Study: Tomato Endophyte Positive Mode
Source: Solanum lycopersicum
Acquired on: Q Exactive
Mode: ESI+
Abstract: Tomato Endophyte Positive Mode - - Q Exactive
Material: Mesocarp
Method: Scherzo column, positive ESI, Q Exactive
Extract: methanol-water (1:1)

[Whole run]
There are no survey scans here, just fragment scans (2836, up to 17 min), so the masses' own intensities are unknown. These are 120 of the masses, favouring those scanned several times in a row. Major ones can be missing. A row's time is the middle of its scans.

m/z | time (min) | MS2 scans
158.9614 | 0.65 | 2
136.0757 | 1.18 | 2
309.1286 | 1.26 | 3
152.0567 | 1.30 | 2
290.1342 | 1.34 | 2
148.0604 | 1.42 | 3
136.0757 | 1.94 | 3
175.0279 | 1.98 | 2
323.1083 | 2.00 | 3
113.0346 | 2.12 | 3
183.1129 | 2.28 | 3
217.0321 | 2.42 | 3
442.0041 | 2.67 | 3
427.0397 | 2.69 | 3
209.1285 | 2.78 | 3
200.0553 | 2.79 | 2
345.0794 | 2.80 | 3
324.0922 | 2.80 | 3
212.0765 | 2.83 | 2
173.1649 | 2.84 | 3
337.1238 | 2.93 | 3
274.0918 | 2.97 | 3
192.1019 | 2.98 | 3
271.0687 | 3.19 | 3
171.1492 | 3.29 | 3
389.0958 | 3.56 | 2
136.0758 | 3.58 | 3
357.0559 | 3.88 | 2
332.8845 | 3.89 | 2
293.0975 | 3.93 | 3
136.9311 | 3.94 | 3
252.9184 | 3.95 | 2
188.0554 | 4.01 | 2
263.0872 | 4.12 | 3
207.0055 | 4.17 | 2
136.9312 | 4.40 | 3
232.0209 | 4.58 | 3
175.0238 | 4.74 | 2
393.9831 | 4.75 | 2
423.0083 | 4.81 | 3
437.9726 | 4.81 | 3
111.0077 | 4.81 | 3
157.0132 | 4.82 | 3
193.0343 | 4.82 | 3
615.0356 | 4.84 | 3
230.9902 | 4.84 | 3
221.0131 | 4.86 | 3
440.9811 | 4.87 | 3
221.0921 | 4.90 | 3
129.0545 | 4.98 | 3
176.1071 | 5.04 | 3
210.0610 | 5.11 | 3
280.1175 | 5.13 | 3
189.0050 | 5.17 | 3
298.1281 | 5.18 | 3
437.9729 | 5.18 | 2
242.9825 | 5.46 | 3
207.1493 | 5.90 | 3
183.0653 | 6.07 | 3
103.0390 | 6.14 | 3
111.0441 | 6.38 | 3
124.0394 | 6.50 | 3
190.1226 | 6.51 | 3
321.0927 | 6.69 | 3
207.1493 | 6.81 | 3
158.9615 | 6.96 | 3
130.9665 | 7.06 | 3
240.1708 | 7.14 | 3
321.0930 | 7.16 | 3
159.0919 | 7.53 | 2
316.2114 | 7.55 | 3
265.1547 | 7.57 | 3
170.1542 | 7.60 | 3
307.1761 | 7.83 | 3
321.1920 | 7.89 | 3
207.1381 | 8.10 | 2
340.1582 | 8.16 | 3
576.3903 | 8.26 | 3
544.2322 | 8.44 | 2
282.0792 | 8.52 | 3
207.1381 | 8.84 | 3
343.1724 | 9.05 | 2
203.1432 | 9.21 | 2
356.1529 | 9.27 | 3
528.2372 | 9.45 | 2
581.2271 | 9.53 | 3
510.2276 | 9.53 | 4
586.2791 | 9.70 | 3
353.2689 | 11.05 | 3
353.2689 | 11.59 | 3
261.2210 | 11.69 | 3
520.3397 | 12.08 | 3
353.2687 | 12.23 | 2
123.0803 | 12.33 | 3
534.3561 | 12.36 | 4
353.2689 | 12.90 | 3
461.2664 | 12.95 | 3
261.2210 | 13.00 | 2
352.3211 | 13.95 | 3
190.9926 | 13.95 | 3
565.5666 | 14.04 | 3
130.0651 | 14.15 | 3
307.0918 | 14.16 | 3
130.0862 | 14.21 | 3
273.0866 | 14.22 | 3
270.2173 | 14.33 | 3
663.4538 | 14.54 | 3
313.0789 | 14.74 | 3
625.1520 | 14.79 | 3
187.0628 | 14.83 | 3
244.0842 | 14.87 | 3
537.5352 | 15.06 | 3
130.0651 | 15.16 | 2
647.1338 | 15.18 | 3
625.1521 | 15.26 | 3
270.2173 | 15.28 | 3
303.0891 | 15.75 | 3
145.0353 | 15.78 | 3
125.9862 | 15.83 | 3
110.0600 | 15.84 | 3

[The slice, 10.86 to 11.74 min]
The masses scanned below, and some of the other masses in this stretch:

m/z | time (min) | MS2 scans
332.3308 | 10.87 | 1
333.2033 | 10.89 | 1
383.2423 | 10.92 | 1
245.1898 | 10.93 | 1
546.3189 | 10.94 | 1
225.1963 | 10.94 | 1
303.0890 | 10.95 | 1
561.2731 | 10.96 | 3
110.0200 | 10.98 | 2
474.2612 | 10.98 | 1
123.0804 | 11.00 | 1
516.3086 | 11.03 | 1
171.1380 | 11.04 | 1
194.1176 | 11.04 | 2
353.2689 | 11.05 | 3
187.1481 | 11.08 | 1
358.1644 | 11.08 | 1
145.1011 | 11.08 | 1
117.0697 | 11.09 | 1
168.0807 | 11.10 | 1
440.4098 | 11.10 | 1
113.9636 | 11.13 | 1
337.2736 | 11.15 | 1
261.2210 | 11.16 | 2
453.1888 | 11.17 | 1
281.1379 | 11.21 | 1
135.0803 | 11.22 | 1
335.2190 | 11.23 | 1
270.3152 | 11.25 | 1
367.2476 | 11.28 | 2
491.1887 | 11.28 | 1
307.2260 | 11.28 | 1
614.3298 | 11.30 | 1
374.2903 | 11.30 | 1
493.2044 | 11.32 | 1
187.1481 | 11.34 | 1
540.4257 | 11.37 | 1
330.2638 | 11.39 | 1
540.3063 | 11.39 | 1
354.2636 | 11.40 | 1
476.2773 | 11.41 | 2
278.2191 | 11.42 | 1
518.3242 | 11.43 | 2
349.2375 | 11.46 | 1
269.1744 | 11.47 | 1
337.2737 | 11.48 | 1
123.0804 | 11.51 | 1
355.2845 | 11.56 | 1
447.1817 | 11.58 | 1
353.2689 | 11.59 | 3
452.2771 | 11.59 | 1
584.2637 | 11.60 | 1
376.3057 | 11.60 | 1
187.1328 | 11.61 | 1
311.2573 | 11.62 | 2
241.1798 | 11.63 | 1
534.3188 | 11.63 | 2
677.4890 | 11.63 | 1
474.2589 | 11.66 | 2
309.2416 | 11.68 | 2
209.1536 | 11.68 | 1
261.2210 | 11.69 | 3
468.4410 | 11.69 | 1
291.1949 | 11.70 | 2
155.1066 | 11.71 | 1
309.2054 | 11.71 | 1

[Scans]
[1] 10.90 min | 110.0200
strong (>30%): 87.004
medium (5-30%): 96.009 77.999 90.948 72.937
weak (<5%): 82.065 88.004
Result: Reads as inorganic or metal-containing ion. This scan alone may not settle the call.

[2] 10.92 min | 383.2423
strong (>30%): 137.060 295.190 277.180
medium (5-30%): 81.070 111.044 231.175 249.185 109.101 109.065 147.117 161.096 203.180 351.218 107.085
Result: Likely formula C21H34O6 ([M+H]+, ion C21H35O6+).
Peaks: m/z 351.218 C20H31O5+; m/z 295.190 C17H27O4+; m/z 277.180 C17H25O3+; m/z 249.185 C16H25O2+; m/z 231.175 C16H23O+; m/z 203.180 C15H23+; m/z 161.096 C11H13O+; m/z 147.117 C11H15+; m/z 137.060 C8H9O2+; m/z 111.044 C6H7O2+; m/z 109.101 C8H13+; m/z 109.065 C7H9O+; m/z 107.085 C8H11+; m/z 81.070 C6H9+

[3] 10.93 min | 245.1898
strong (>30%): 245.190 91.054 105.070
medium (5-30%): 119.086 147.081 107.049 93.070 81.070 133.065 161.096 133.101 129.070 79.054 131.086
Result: Composition C17H25O+; not identified further.
Peaks: m/z 245.190 C17H25O+ (precursor); m/z 161.096 C11H13O+; m/z 147.081 C10H11O+; m/z 133.101 C10H13+; m/z 133.065 C9H9O+; m/z 131.086 C10H11+; m/z 129.070 C10H9+; m/z 119.086 C9H11+; m/z 107.049 C7H7O+; m/z 105.070 C8H9+; m/z 93.070 C7H9+; m/z 91.054 C7H7+; m/z 81.070 C6H9+; m/z 79.054 C6H7+

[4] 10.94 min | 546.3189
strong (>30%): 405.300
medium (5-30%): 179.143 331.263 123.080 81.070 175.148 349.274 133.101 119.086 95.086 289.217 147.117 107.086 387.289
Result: Composition C27H49NO8P+; not identified further. Class: Glycerophospholipids.
Peaks: m/z 405.300 C25H41O4+; m/z 387.289 C25H39O3+; m/z 349.274 C22H37O3+; m/z 331.263 C22H35O2+; m/z 289.217 C19H29O2+; m/z 179.143 C12H19O+; m/z 175.148 C13H19+; m/z 147.117 C11H15+; m/z 133.101 C10H13+; m/z 123.080 C8H11O+; m/z 119.086 C9H11+; m/z 107.086 C8H11+; m/z 95.086 C7H11+; m/z 81.070 C6H9+

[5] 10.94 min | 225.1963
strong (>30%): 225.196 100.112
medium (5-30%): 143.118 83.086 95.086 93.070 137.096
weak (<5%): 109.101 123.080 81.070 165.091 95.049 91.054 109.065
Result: [M+H]+ of C13H24N2O; best candidate, uncertain: Dicyclohexylurea, O=C(NC1CCCCC1)NC1CCCCC1.
Structure candidates for C13H24N2O [M+H]+, most likely first: Dicyclohexylurea, O=C(NC1CCCCC1)NC1CCCCC1 (0.67); none of these (0.33)
Peaks: m/z 225.196 C13H25N2O+ (precursor); m/z 143.118 C7H15N2O+; m/z 137.096 C9H13O+; m/z 123.080 C8H11O+; m/z 109.101 C8H13+; m/z 109.065 C7H9O+; m/z 100.112 C6H14N+; m/z 95.086 C7H11+; m/z 95.049 C6H7O+; m/z 93.070 C7H9+; m/z 91.054 C7H7+; m/z 83.086 C6H11+; m/z 81.070 C6H9+

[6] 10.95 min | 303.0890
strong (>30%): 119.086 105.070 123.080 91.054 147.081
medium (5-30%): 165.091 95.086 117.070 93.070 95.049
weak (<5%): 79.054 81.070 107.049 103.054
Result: Ion formula probably C16H15O6+.
Peaks: m/z 147.081 C10H11O+; m/z 123.080 C8H11O+; m/z 119.086 C9H11+; m/z 117.070 C9H9+; m/z 105.070 C8H9+; m/z 95.049 C6H7O+; m/z 93.070 C7H9+; m/z 91.054 C7H7+; m/z 79.054 C6H7+

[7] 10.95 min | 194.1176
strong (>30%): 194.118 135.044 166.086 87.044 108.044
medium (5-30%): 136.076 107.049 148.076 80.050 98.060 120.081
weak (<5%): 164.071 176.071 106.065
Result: Likely formula C11H15NO2 ([M+H]+, ion C11H16NO2+).
Structure candidates, most likely first: isoproterenol, CC(C)NCC(O)c1ccc(O)c(O)c1 as [M+H-H2O]+ (0.05); 2-phenyl-2-(propylamino)acetic acid, CCCNC(C(=O)O)c1ccccc1 as [M+H]+ (0.05); 2-phenyl-2-(propan-2-ylamino)acetic acid, CC(C)NC(C(=O)O)c1ccccc1 as [M+H]+ (0.03); none of these (0.87)
Peaks: m/z 194.118 C11H16NO2+ (precursor); m/z 166.086 C9H12NO2+; m/z 164.071 C9H10NO2+; m/z 148.076 C9H10NO+; m/z 136.076 C8H10NO+; m/z 135.044 C8H7O2+; m/z 120.081 C8H10N+; m/z 108.044 C6H6NO+; m/z 107.049 C7H7O+; m/z 98.060 C5H8NO+; m/z 87.044 C4H7O2+; m/z 80.050 C5H6N+

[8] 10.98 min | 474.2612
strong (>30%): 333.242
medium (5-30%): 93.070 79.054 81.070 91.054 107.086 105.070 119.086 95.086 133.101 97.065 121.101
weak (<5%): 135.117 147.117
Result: Level 3: LPE 18:4 | C23H40NO7P | [M+H]+. Double-bond position and branching are not determined.
Peaks: m/z 333.242 C21H33O3+; m/z 147.117 C11H15+; m/z 135.117 C10H15+; m/z 133.101 C10H13+; m/z 121.101 C9H13+; m/z 119.086 C9H11+; m/z 107.086 C8H11+; m/z 105.070 C8H9+; m/z 97.065 C6H9O+; m/z 95.086 C7H11+; m/z 93.070 C7H9+; m/z 91.054 C7H7+; m/z 81.070 C6H9+; m/z 79.054 C6H7+

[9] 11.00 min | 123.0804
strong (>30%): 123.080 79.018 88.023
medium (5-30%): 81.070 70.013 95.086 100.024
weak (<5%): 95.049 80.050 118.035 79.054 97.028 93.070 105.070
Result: Likely formula C8H10O ([M+H]+, ion C8H11O+).
Structure candidates for C8H10O [M+H]+, most likely first: 4-Ethylphenol, CCc1ccc(O)cc1 (0.07); 1-Phenylethanol, CC(O)c1ccccc1 (0.05); 2-Methylbenzyl alcohol, Cc1ccccc1CO (0.04); 2,6-Xylenol, Cc1cccc(C)c1O (0.03); none of these (0.81)
Peaks: m/z 123.080 C8H11O+ (precursor); m/z 95.086 C7H11+; m/z 95.049 C6H7O+; m/z 81.070 C6H9+; m/z 79.018 C5H3O+

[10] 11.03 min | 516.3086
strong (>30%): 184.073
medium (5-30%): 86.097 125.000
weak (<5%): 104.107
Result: [M+H]+ of LPC 18:4, C26H46NO7P.
Peaks: m/z 184.073 C5H15NO4P+; m/z 125.000 C2H6O4P+; m/z 86.097 C5H12N+

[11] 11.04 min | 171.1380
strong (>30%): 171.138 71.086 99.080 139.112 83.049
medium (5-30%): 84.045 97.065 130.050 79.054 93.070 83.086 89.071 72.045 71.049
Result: Likely formula C10H18O2 ([M+H]+, ion C10H19O2+).
Peaks: m/z 171.138 C10H19O2+ (precursor); m/z 139.112 C9H15O+; m/z 99.080 C6H11O+; m/z 97.065 C6H9O+; m/z 93.070 C7H9+; m/z 83.086 C6H11+; m/z 83.049 C5H7O+; m/z 79.054 C6H7+; m/z 71.086 C5H11+; m/z 71.049 C4H7O+

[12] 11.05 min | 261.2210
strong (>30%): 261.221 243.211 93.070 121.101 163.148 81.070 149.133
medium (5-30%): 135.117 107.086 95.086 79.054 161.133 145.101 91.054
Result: Composition C18H29O+; not identified further. Class: Fatty Acyls.
Peaks: m/z 261.221 C18H29O+ (precursor); m/z 243.211 C18H27+; m/z 163.148 C12H19+; m/z 161.133 C12H17+; m/z 149.133 C11H17+; m/z 145.101 C11H13+; m/z 135.117 C10H15+; m/z 121.101 C9H13+; m/z 107.086 C8H11+; m/z 95.086 C7H11+; m/z 93.070 C7H9+; m/z 91.054 C7H7+; m/z 81.070 C6H9+; m/z 79.054 C6H7+

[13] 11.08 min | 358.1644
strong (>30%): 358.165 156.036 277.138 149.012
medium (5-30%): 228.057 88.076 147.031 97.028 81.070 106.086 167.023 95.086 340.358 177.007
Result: Ion formula probably C20H24NO5+. The call may need more than this one scan.

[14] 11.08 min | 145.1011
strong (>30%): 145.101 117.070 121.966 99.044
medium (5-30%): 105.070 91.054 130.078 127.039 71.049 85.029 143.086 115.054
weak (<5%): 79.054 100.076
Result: Ion formula probably C11H13+.

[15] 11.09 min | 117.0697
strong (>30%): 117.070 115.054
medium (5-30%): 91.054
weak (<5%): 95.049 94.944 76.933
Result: Composition C9H9+; not identified further.

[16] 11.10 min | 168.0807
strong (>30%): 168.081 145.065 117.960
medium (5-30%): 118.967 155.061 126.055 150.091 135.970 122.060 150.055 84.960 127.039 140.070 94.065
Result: Formula: undetermined. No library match.

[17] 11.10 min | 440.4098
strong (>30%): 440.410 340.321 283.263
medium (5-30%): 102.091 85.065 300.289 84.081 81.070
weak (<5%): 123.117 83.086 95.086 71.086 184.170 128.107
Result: Likely formula C27H53NO3 ([M+H]+, ion C27H54NO3+). Class: Fatty Acyls.
Structure candidates for C27H53NO3 [M+H]+, most likely first: CCCCCCCCCCCCCCCC(=O)OCCN1C(C)(C)CC(O)CC1(C)C (in silico) (0.20); none of these (0.80)
Peaks: m/z 440.410 C27H54NO3+ (precursor); m/z 340.321 C21H42NO2+; m/z 300.289 C18H38NO2+; m/z 283.263 C18H35O2+; m/z 123.117 C9H15+; m/z 102.091 C5H12NO+; m/z 95.086 C7H11+; m/z 85.065 C5H9O+; m/z 84.081 C5H10N+; m/z 83.086 C6H11+; m/z 81.070 C6H9+; m/z 71.086 C5H11+

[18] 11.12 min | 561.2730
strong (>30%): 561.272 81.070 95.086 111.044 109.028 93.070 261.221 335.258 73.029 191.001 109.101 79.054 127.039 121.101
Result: Ion formula probably C27H45O10S+.
Peaks: m/z 561.272 C27H45O10S+ (precursor); m/z 335.258 C21H35O3+; m/z 261.221 C18H29O+; m/z 191.001 C6H7O5S+; m/z 127.039 C6H7O3+; m/z 121.101 C9H13+; m/z 111.044 C6H7O2+; m/z 109.101 C8H13+; m/z 109.028 C6H5O2+; m/z 95.086 C7H11+; m/z 93.070 C7H9+; m/z 81.070 C6H9+; m/z 79.054 C6H7+; m/z 73.029 C3H5O2+

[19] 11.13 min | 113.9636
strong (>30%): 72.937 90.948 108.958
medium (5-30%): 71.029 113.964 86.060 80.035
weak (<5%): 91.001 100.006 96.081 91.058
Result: Probably not a sample metabolite as such: iron adduct ion, FeC2H4NO+.

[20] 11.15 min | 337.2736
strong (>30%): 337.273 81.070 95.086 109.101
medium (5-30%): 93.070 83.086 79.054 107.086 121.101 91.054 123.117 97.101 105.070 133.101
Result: Tentatively the lipid MG 18:2 (C21H38O4, [M+H-H2O]+).
Peaks: m/z 337.273 C21H37O3+ (precursor); m/z 133.101 C10H13+; m/z 123.117 C9H15+; m/z 121.101 C9H13+; m/z 109.101 C8H13+; m/z 107.086 C8H11+; m/z 105.070 C8H9+; m/z 97.101 C7H13+; m/z 95.086 C7H11+; m/z 93.070 C7H9+; m/z 91.054 C7H7+; m/z 83.086 C6H11+; m/z 81.070 C6H9+; m/z 79.054 C6H7+

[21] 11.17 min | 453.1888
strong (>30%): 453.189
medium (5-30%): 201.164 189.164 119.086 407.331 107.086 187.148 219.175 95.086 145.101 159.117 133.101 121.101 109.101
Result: Ion formula probably C24H30NaO7+. The call may need more than this one scan.
Peaks: m/z 453.189 C24H30NaO7+ (precursor); m/z 219.175 C15H23O+; m/z 201.164 C15H21+; m/z 189.164 C14H21+; m/z 187.148 C14H19+; m/z 159.117 C12H15+; m/z 145.101 C11H13+; m/z 133.101 C10H13+; m/z 121.101 C9H13+; m/z 119.086 C9H11+; m/z 109.101 C8H13+; m/z 107.086 C8H11+; m/z 95.086 C7H11+

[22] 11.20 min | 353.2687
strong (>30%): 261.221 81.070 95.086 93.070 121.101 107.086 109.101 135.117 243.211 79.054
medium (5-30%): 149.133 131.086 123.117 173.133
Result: Composition C21H37O4+; not identified further. Class: Fatty Acyls.
Peaks: m/z 261.221 C18H29O+; m/z 243.211 C18H27+; m/z 173.133 C13H17+; m/z 149.133 C11H17+; m/z 135.117 C10H15+; m/z 131.086 C10H11+; m/z 123.117 C9H15+; m/z 121.101 C9H13+; m/z 109.101 C8H13+; m/z 107.086 C8H11+; m/z 95.086 C7H11+; m/z 93.070 C7H9+; m/z 81.070 C6H9+; m/z 79.054 C6H7+

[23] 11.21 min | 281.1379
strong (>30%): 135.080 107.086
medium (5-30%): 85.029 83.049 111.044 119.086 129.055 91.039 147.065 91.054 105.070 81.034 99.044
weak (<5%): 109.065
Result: Composition C15H21O5+; not identified further.
Structure candidates for C15H22O6 [M+H-H2O]+, most likely first: Cc1ccc(C2OC(CO)C(O)C(C(O)CO)O2)cc1C (0.09); Cc1ccc(C2OCC(O)C(C(O)C(O)CO)O2)c(C)c1 (0.05); none of these (0.86)
Peaks: m/z 147.065 C6H11O4+; m/z 135.080 C9H11O+; m/z 129.055 C6H9O3+; m/z 119.086 C9H11+; m/z 111.044 C6H7O2+; m/z 109.065 C7H9O+; m/z 107.086 C8H11+; m/z 105.070 C8H9+; m/z 99.044 C5H7O2+; m/z 91.054 C7H7+; m/z 91.039 C3H7O3+; m/z 85.029 C4H5O2+; m/z 83.049 C5H7O+; m/z 81.034 C5H5O+

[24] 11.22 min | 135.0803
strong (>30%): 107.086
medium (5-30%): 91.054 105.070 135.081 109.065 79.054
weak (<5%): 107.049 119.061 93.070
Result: Composition C9H11O+; not identified further.
Peaks: m/z 135.081 C9H11O+ (precursor); m/z 109.065 C7H9O+; m/z 107.086 C8H11+; m/z 105.070 C8H9+; m/z 91.054 C7H7+; m/z 79.054 C6H7+

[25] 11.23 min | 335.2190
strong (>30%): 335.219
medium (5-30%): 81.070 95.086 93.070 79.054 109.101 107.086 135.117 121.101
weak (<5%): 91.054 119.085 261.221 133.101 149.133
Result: Likely formula C18H32O4 ([M+Na]+, ion C18H32NaO4+).
Peaks: m/z 335.219 C18H32NaO4+ (precursor); m/z 261.221 C18H29O+; m/z 149.133 C11H17+; m/z 135.117 C10H15+; m/z 133.101 C10H13+; m/z 121.101 C9H13+; m/z 119.085 C9H11+; m/z 109.101 C8H13+; m/z 107.086 C8H11+; m/z 95.086 C7H11+; m/z 93.070 C7H9+; m/z 91.054 C7H7+; m/z 81.070 C6H9+; m/z 79.054 C6H7+

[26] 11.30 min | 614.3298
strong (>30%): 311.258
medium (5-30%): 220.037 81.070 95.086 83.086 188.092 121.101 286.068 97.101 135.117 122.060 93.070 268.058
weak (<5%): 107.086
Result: Composition C27H53NO12P+; not identified further. Class: Glycerophospholipids.
Peaks: m/z 311.258 C19H35O3+; m/z 286.068 C8H17NO8P+; m/z 268.058 C8H15NO7P+; m/z 220.037 C7H11NO5P+; m/z 188.092 C8H14NO4+; m/z 135.117 C10H15+; m/z 122.060 C7H8NO+; m/z 121.101 C9H13+; m/z 107.086 C8H11+; m/z 97.101 C7H13+; m/z 95.086 C7H11+; m/z 93.070 C7H9+; m/z 83.086 C6H11+; m/z 81.070 C6H9+

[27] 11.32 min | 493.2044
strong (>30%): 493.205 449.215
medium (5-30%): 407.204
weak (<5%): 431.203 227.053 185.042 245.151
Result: Likely formula C23H34O10 ([M+Na]+, ion C23H34NaO10+).
Peaks: m/z 493.205 C23H34NaO10+ (precursor); m/z 449.215 C22H34NaO8+; m/z 431.203 C22H32NaO7+; m/z 407.204 C20H32NaO7+

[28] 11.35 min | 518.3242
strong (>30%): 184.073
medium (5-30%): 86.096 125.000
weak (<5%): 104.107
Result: Fragments are those of a lysophosphatidylcholine. Mass fits LPC 18:3, C26H48NO7P, as [M+H]+. Double-bond position and branching are not determined.
Peaks: m/z 184.073 C5H15NO4P+; m/z 125.000 C2H6O4P+; m/z 86.096 C5H12N+

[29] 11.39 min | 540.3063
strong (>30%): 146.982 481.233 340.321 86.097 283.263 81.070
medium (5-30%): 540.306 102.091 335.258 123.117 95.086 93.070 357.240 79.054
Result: Appears at about the same time as scan 28, and the two masses fit one molecule, C26H48NO7P, as [M+H]+ there and [M+Na]+ here. Likely the lipid LPC 18:3 (C26H48NO7P, [M+Na]+).
Peaks: m/z 540.306 C26H48NNaO7P+ (precursor); m/z 481.233 C23H39NaO7P+; m/z 340.321 C21H42NO2+; m/z 335.258 C21H35O3+; m/z 283.263 C18H35O2+; m/z 146.982 C2H5NaO4P+; m/z 123.117 C9H15+; m/z 102.091 C5H12NO+; m/z 95.086 C7H11+; m/z 93.070 C7H9+; m/z 86.097 C5H12N+; m/z 81.070 C6H9+; m/z 79.054 C6H7+

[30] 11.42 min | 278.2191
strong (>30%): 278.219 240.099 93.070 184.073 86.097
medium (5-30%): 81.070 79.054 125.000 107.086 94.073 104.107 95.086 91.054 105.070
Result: By mass alone: 104.107 C5H14NO+, 95.086 C7H11+, 86.097 C5H12N+, 81.070 C6H9+. Commonly read as 104.107 (choline), though other structures fit. Formula: undetermined. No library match.

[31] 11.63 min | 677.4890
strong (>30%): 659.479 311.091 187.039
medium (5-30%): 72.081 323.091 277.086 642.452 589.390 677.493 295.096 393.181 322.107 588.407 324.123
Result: Composition C42H65N2O5+; not identified further. Class: Prenol lipids.
Peaks: m/z 677.493 C42H65N2O5+ (precursor); m/z 659.479 C42H63N2O4+; m/z 642.452 C42H60NO4+; m/z 589.390 C38H53O5+; m/z 588.407 C38H54NO4+; m/z 393.181 C23H25N2O4+; m/z 324.123 C19H18NO4+; m/z 323.091 C19H15O5+; m/z 322.107 C19H16NO4+; m/z 311.091 C18H15O5+; m/z 295.096 C18H15O4+; m/z 277.086 C18H13O3+; m/z 187.039 C11H7O3+; m/z 72.081 C4H10N+

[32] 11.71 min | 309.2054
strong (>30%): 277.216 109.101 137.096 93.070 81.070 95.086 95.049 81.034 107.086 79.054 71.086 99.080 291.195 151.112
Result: Level 3: related to FA 18:3;O, with +O -H2 (+13.9793 Da). Formula C18H28O4, [M+H]+. Reads as CH2 oxidized to a carbonyl. The scaffold is a hypothesis.
Peaks: m/z 291.195 C18H27O3+; m/z 151.112 C10H15O+; m/z 137.096 C9H13O+; m/z 109.101 C8H13+; m/z 107.086 C8H11+; m/z 99.080 C6H11O+; m/z 95.086 C7H11+; m/z 95.049 C6H7O+; m/z 93.070 C7H9+; m/z 81.070 C6H9+; m/z 81.034 C5H5O+; m/z 79.054 C6H7+; m/z 71.086 C5H11+

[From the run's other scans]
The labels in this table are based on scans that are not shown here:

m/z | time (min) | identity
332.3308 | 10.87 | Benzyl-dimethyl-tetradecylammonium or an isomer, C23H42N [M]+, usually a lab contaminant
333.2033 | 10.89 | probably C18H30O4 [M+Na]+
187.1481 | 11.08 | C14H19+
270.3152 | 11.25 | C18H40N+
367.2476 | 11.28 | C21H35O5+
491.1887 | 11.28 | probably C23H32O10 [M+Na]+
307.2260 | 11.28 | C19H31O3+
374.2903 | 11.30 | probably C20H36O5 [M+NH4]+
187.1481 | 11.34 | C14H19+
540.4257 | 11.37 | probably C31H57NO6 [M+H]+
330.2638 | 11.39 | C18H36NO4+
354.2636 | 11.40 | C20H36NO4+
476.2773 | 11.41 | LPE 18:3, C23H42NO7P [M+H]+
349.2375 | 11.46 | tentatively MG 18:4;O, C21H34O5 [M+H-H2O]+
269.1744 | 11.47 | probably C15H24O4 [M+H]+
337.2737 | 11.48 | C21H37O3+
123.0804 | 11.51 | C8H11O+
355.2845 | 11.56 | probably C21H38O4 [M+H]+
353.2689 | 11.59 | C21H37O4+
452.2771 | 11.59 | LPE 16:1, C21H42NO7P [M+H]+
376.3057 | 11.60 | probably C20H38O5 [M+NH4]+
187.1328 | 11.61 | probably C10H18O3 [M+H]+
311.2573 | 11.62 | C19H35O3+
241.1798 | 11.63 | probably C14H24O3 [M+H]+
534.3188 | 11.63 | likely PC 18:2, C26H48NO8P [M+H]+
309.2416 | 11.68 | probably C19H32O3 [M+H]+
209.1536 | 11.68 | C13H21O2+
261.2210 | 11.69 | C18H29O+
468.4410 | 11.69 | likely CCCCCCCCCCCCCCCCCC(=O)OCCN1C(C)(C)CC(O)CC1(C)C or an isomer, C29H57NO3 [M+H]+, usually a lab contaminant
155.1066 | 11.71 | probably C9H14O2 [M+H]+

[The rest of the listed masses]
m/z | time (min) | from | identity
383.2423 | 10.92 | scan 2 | probably C21H34O6 [M+H]+
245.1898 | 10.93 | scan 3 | C17H25O+
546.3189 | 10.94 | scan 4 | C27H49NO8P+
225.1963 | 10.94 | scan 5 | tentatively Dicyclohexylurea, C13H24N2O [M+H]+, usually a lab contaminant
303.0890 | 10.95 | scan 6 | tentatively C16H15O6+
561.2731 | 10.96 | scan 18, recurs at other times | tentatively C27H45O10S+ (perhaps background, or a peak's tail)
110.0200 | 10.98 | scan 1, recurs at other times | probably an inorganic or metal-containing ion (perhaps background, or a peak's tail)
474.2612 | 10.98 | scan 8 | LPE 18:4, C23H40NO7P [M+H]+
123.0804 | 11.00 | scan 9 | probably C8H10O [M+H]+
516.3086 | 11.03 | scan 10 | LPC 18:4, C26H46NO7P [M+H]+
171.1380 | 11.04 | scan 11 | probably C10H18O2 [M+H]+
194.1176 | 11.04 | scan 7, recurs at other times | probably C11H15NO2 [M+H]+ (perhaps background, or a peak's tail)
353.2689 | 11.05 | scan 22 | C21H37O4+
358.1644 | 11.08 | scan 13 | tentatively C20H24NO5+
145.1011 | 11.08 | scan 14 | tentatively C11H13+
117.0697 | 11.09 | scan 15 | probably C9H9+
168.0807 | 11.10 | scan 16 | unlabelled
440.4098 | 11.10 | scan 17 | probably C27H53NO3 [M+H]+
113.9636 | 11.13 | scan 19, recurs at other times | probably an iron adduct ion (perhaps background, or a peak's tail)
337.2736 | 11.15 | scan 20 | tentatively MG 18:2, C21H38O4 [M+H-H2O]+
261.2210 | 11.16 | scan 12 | C18H29O+
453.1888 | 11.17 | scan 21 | tentatively C24H30NaO7+
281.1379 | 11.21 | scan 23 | C15H21O5+
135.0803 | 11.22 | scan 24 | C9H11O+
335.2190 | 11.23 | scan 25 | probably C18H32O4 [M+Na]+
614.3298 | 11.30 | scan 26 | C27H53NO12P+
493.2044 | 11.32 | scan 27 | probably C23H34O10 [M+Na]+
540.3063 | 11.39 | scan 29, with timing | probably [M+Na]+ of the molecule that gives 518.3242 (LPC 18:3)
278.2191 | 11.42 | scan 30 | unlabelled
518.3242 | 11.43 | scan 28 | LPC 18:3, C26H48NO7P [M+H]+
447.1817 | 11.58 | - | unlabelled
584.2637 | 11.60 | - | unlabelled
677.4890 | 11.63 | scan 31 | C42H65N2O5+
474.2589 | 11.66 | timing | probably [M+Na]+ of the molecule that gives 452.2771 (LPE 16:1)
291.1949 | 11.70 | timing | probably [M+H-H2O]+ of the molecule that gives 309.2054 (C18H28O4)
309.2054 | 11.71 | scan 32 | probably C18H28O4 [M+H]+

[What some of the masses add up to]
- At 11.43 min, 2 masses probably come from one molecule, LPC 18:3 (C26H48NO7P): 518.3242 [M+H]+ and 540.3063 [M+Na]+.
- At 11.59 min, 2 masses probably come from one molecule, LPE 16:1 (C21H42NO7P): 452.2771 [M+H]+ and 474.2589 [M+Na]+.
- At 11.71 min, 2 masses probably come from one molecule, C18H28O4: 309.2054 [M+H]+ and 291.1949 [M+H-H2O]+.